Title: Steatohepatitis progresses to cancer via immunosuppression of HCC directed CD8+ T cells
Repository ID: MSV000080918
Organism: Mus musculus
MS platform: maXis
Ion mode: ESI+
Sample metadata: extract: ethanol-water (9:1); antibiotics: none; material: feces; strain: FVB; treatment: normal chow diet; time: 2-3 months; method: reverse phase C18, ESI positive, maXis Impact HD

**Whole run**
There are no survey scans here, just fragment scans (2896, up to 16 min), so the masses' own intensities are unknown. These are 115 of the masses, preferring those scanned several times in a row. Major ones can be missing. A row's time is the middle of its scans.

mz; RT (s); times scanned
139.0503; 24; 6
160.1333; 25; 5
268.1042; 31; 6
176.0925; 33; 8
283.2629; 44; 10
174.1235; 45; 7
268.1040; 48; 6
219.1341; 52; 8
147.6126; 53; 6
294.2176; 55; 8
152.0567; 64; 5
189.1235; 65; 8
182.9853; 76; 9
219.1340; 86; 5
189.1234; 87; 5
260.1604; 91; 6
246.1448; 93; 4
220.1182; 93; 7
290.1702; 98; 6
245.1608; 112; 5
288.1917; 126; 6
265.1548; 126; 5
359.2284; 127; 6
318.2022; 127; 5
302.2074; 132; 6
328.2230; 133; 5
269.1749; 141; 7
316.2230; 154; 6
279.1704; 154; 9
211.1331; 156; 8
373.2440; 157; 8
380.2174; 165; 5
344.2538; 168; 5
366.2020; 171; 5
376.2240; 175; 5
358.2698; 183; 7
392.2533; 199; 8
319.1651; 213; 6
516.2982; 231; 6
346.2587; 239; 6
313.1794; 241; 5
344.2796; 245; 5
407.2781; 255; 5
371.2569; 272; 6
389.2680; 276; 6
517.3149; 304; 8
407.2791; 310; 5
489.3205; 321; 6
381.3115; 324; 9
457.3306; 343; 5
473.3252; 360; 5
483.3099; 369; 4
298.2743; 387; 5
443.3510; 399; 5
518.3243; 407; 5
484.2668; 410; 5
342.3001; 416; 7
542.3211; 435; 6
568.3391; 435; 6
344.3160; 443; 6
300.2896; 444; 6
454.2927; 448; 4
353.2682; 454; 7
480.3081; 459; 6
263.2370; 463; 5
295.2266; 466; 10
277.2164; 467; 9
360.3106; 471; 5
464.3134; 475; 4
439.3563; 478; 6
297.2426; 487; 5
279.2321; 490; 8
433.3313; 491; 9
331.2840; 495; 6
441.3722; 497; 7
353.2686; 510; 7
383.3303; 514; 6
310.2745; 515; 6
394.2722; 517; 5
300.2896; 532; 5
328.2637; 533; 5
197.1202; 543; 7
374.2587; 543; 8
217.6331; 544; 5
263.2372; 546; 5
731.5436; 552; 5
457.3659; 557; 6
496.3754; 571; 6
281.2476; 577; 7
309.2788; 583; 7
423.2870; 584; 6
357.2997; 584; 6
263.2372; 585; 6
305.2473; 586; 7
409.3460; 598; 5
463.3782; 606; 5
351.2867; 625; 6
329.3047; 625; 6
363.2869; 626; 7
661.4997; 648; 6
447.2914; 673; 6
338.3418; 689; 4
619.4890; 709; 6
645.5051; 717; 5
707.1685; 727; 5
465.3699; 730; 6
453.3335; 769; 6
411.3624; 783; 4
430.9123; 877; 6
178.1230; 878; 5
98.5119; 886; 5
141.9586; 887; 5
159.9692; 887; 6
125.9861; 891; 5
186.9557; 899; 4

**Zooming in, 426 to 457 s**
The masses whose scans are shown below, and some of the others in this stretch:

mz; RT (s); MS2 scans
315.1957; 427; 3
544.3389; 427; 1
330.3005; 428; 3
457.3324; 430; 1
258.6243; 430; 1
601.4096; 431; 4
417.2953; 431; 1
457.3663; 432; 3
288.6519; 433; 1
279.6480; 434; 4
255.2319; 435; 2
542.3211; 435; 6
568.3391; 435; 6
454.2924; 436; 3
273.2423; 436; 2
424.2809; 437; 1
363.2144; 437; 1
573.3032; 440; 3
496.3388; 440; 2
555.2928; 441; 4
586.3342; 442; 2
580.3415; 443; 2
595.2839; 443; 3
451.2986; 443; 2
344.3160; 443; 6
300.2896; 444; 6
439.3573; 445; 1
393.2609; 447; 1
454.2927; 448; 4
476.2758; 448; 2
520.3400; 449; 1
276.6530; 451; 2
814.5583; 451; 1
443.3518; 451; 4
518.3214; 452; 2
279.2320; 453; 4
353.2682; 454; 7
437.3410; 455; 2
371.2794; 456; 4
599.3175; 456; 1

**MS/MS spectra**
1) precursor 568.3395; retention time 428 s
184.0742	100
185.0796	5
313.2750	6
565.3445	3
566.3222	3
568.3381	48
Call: Ion formula C30H51NO7P+; adduct and structure open. Likely class: Glycerophospholipids.
Fragment ions:
184.0742 = C5H15NO4P+
313.2750 = C19H37O3+
568.3381 = precursor

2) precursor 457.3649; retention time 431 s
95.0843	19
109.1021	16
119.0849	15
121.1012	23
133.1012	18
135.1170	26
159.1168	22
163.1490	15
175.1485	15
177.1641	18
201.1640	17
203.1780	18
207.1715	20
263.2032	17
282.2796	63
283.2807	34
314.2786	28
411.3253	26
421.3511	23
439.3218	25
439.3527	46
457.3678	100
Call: Ion formula C30H49O3+; adduct and structure open. This scan alone may not settle the call.

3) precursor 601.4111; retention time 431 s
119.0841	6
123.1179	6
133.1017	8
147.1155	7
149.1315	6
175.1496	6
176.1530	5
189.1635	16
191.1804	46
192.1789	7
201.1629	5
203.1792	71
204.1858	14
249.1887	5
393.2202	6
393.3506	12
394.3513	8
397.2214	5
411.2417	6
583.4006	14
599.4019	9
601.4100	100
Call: Ion formula C36H57O7+; adduct and structure open. Likely class: Prenol lipids.
Fragment ions:
133.1017 = C10H13+
149.1315 = C11H17+
189.1635 = C14H21+
191.1804 = C14H23+
201.1629 = C15H21+
203.1792 = C15H23+
393.3506 = C29H45+
397.2214 = C21H33O7+
583.4006 = C36H55O6+ (loss of H2O)
601.4100 = precursor

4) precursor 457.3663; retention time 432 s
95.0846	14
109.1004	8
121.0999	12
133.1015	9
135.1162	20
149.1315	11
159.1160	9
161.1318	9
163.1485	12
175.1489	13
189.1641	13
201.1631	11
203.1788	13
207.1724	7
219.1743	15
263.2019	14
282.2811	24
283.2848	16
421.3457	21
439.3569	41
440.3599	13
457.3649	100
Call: Likely formula C30H48O3 ([M+H]+, ion C30H49O3+).
Fragment ions:
95.0846 = C7H11+
109.1004 = C8H13+
133.1015 = C10H13+
135.1162 = C10H15+
149.1315 = C11H17+
159.1160 = C12H15+
161.1318 = C12H17+
163.1485 = C12H19+
175.1489 = C13H19+
189.1641 = C14H21+
201.1631 = C15H21+
203.1788 = C15H23+
219.1743 = C15H23O+
263.2019 = C17H27O2+
421.3457 = C30H45O+ (loss of 2 H2O)
439.3569 = C30H47O2+ (loss of H2O)
457.3649 = precursor

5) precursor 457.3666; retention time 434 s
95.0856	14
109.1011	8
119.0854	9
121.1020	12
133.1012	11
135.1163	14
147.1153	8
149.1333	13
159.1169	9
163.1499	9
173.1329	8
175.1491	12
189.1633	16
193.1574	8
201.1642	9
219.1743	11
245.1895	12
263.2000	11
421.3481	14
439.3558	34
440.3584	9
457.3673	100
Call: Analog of Soyaspongenol C (CC1(C)C=CC2(C)CCC3(C)C(=CCC4C5(C)CCC(O)C(C)(CO)C5CCC43C)C2C1); mass difference +15.9949, +O. Ion C30H49O3+, neutral C30H48O3. The formula is firmer than the structure.
Fragment ions:
95.0856 = C7H11+
109.1011 = C8H13+
119.0854 = C9H11+
121.1020 = C9H13+
133.1012 = C10H13+
135.1163 = C10H15+
149.1333 = C11H17+
159.1169 = C12H15+
173.1329 = C13H17+
175.1491 = C13H19+
189.1633 = C14H21+
201.1642 = C15H21+
219.1743 = C15H23O+
245.1895 = C17H25O+
263.2000 = C17H27O2+
439.3558 = C30H47O2+ (loss of H2O)
457.3673 = precursor

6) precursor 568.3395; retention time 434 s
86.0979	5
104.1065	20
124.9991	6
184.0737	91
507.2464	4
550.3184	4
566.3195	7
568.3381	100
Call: Level 3: LPC 22:6 | C30H50NO7P | [M+H]+.
Fragment ions:
104.1065 = C5H14NO+
124.9991 = C2H6O4P+
184.0737 = C5H15NO4P+
568.3381 = precursor

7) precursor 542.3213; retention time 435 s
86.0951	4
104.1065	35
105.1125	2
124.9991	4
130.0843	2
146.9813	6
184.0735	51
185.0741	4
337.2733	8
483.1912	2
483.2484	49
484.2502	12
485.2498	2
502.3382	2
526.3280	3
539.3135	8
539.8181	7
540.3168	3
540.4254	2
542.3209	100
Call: Ion formula C26H50NNaO7P+; adduct and structure open. Likely class: Glycerophospholipids.
Fragment ions:
104.1065 = C5H14NO+
146.9813 = C2H5NaO4P+
483.2484 = C23H41NaO7P+ (loss of C3H9N)
542.3209 = precursor

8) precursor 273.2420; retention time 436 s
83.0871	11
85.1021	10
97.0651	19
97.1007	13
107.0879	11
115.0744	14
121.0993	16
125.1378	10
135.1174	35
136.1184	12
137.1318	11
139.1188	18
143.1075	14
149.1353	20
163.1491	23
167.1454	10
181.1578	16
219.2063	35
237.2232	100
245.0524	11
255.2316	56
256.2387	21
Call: Ion formula C16H33O3+; adduct and structure open.

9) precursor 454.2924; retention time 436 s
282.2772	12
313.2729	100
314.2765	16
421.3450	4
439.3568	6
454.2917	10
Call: LPE 16:0, C21H44NO7P, [M+H]+; lysophosphatidylethanolamine by its class-specific fragments. Branching and the place of the chain on the backbone are not determined.
Fragment ions:
313.2729 = C19H37O3+
454.2917 = precursor

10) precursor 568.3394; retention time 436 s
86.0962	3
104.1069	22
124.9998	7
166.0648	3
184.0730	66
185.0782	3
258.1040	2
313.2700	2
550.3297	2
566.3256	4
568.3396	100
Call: Fragments are those of a lysophosphatidylcholine. Mass fits LPC 22:6, C30H50NO7P, as [M+H]+.
Fragment ions:
86.0962 = C5H12N+
104.1069 = C5H14NO+
124.9998 = C2H6O4P+
166.0648 = C12H8N+
184.0730 = C5H15NO4P+
568.3396 = precursor

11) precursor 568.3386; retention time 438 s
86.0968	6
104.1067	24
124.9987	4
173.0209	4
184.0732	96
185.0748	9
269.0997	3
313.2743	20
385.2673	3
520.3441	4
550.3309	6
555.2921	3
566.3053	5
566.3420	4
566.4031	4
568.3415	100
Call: [M+H]+ of LPC 22:6, C30H50NO7P (rule-based lipid annotation).
Fragment ions:
86.0968 = C5H12N+
104.1067 = C5H14NO+
173.0209 = C3H10O6P+
184.0732 = C5H15NO4P+
313.2743 = C19H37O3+
550.3309 = C30H49NO6P+ (loss of H2O)
568.3415 = precursor

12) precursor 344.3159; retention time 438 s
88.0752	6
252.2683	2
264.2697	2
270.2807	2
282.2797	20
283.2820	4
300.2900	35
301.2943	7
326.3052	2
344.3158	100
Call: Likely formula C20H41NO3 ([M+H]+, ion C20H42NO3+).
Fragment ions:
88.0752 = C4H10NO+
252.2683 = C17H34N+ (loss of C3H8O3)
264.2697 = C18H34N+
270.2807 = C17H36NO+ (loss of C3H6O2)
282.2797 = C18H36NO+ (loss of C2H6O2)
300.2900 = C18H38NO2+ (loss of C2H4O)
326.3052 = C20H40NO2+ (loss of H2O)
344.3158 = precursor
Ranked candidates for C20H41NO3 [M+H]+:
4-(hydroxymethyl)-2-methyl-6-tetradecyl-1,3-oxazinan-5-ol, CCCCCCCCCCCCCCC1OC(C)NC(CO)C1O: 0.10
something else: 0.90

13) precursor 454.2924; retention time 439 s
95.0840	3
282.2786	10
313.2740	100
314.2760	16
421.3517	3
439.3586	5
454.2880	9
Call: [M+H]+ of LPE 16:0, C21H44NO7P (rule-based lipid annotation). Branching and the place of the chain on the backbone are not determined.
Fragment ions:
282.2786 = C18H36NO+
313.2740 = C19H37O3+
454.2880 = precursor

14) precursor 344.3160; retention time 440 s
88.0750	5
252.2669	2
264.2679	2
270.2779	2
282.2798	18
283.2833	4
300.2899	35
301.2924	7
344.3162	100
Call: Likely formula C20H41NO3 ([M+H]+, ion C20H42NO3+).
Fragment ions:
88.0750 = C4H10NO+
264.2679 = C18H34N+
270.2779 = C17H36NO+ (loss of C3H6O2)
282.2798 = C18H36NO+ (loss of C2H6O2)
300.2899 = C18H38NO2+ (loss of C2H4O)
344.3162 = precursor
Ranked candidates for C20H41NO3 [M+H]+:
4-(hydroxymethyl)-2-methyl-6-tetradecyl-1,3-oxazinan-5-ol, CCCCCCCCCCCCCCC1OC(C)NC(CO)C1O: 0.10
something else: 0.90

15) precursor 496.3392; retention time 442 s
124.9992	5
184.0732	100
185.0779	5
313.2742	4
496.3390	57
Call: Ion formula C24H51NO7P+; adduct and structure open. Likely class: Glycerophospholipids.
Fragment ions:
124.9992 = C2H6O4P+
184.0732 = C5H15NO4P+
313.2742 = C19H37O3+
496.3390 = precursor

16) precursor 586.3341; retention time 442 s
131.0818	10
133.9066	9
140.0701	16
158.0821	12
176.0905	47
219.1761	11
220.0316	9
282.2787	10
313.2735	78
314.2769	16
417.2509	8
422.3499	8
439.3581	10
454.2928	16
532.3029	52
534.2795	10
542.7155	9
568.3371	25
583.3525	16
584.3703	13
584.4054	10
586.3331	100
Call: Likely formula C26H52NO11P ([M+H]+, ion C26H53NO11P+). This scan alone may not settle the call.
Fragment ions:
140.0701 = C7H10NO2+
158.0821 = C7H12NO3+
282.2787 = C18H36NO+
313.2735 = C19H37O3+
422.3499 = C22H48NO6+
454.2928 = C21H45NO7P+
532.3029 = C26H47NO8P+ (loss of 3 H2O)
534.2795 = C25H45NO9P+
586.3331 = precursor

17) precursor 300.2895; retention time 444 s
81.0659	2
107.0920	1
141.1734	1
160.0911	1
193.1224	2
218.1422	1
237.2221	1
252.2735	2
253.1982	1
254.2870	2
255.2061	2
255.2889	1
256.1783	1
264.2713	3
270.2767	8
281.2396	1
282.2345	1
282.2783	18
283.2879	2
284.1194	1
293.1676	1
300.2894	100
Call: Ion formula C18H38NO2+; adduct and structure open.
Fragment ions:
237.2221 = C16H29O+
282.2783 = C18H36NO+ (loss of H2O)
300.2894 = precursor

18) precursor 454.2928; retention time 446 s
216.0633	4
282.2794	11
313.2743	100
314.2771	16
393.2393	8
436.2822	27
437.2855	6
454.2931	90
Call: [M+H]+ of LPE 16:0, C21H44NO7P (rule-based lipid annotation). Branching and the place of the chain on the backbone are not determined.
Fragment ions:
282.2794 = C18H36NO+
313.2743 = C19H37O3+
393.2393 = C19H38O6P+ (loss of C2H7NO)
436.2822 = C21H43NO6P+ (loss of H2O)
454.2931 = precursor

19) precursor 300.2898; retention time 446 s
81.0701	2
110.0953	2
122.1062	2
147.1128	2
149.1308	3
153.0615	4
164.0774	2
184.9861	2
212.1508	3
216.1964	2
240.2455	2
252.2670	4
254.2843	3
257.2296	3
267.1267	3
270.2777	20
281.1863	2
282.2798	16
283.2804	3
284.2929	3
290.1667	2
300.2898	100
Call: Ion formula C18H38NO2+; adduct and structure open.
Fragment ions:
81.0701 = C6H9+
216.1964 = C12H26NO2+ (loss of C6H12)
252.2670 = C17H34N+ (loss of CH4O2)
254.2843 = C17H36N+ (loss of CH2O2)
270.2777 = C17H36NO+ (loss of CH2O)
282.2798 = C18H36NO+ (loss of H2O)
300.2898 = precursor

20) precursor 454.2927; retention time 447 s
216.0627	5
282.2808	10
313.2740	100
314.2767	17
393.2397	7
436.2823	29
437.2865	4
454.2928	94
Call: Level 3: LPE 16:0 | C21H44NO7P | [M+H]+.
Fragment ions:
216.0627 = C5H15NO6P+
282.2808 = C18H36NO+
313.2740 = C19H37O3+
393.2397 = C19H38O6P+ (loss of C2H7NO)
436.2823 = C21H43NO6P+ (loss of H2O)
454.2928 = precursor

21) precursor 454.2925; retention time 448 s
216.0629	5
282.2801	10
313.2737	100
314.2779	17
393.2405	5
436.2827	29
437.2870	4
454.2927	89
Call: Level 3: LPE 16:0 | C21H44NO7P | [M+H]+.
Fragment ions:
216.0629 = C5H15NO6P+
282.2801 = C18H36NO+
313.2737 = C19H37O3+
393.2405 = C19H38O6P+ (loss of C2H7NO)
436.2827 = C21H43NO6P+ (loss of H2O)
454.2927 = precursor

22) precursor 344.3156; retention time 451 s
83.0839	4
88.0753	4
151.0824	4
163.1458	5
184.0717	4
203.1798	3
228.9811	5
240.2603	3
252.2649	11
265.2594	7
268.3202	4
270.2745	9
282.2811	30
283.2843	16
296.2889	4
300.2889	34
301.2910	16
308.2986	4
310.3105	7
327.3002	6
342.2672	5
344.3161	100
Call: Ion formula C20H42NO3+; adduct and structure open.

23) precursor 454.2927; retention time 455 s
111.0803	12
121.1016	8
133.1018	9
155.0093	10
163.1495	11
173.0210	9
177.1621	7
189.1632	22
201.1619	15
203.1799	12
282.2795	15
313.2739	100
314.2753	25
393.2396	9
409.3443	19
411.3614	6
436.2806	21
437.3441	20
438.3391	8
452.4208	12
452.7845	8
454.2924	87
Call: Lipid: LPE 16:0 (C21H44NO7P, [M+H]+).
Fragment ions:
111.0803 = C7H11O+
121.1016 = C9H13+
133.1018 = C10H13+
173.0210 = C3H10O6P+
189.1632 = C14H21+
203.1799 = C15H23+
282.2795 = C18H36NO+
313.2739 = C19H37O3+
393.2396 = C19H38O6P+ (loss of C2H7NO)
436.2806 = C21H43NO6P+ (loss of H2O)
454.2924 = precursor

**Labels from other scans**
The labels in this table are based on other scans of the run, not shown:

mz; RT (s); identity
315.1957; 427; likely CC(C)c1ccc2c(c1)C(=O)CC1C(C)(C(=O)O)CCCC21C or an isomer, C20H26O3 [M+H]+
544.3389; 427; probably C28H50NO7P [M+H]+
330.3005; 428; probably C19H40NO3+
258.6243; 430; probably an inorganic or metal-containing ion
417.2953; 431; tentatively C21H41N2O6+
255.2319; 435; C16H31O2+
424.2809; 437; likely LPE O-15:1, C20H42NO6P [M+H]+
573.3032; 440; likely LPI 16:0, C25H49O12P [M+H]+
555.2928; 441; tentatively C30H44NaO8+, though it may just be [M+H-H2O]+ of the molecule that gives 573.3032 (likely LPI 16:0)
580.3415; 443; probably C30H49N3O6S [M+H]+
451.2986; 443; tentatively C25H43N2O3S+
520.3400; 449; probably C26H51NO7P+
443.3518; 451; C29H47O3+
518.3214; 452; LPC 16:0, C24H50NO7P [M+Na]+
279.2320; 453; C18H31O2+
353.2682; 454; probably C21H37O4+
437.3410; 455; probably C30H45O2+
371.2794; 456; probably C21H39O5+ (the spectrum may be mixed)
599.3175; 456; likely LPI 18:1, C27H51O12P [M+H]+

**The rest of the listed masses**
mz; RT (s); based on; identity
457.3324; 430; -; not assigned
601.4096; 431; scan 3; C36H57O7+
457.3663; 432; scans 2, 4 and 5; probably C30H48O3 [M+H]+
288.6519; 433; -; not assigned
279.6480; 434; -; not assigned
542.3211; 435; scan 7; C26H50NNaO7P+
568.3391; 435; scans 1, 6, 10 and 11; LPC 22:6, C30H50NO7P [M+H]+
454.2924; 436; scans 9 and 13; LPE 16:0, C21H44NO7P [M+H]+
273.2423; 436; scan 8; probably C16H33O3+
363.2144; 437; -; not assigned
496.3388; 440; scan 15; C24H51NO7P+
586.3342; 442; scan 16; probably C26H52NO11P [M+H]+
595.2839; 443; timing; probably [M+Na]+ of the molecule that gives 573.3032 (likely LPI 16:0)
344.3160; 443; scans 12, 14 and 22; probably C20H41NO3 [M+H]+
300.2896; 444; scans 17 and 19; C18H38NO2+
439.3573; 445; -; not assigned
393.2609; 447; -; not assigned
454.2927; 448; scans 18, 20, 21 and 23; LPE 16:0, C21H44NO7P [M+H]+
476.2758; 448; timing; probably [M+Na]+ of the molecule that gives 454.2927 (LPE 16:0)
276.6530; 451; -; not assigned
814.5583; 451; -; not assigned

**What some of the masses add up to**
- At 440 s, 2 masses probably come from one molecule, likely LPI 16:0 (C25H49O12P): 573.3032 [M+H]+ and 595.2839 [M+Na]+.
- At 448 s, 2 masses probably come from one molecule, LPE 16:0 (C21H44NO7P): 454.2927 [M+H]+ and 476.2758 [M+Na]+.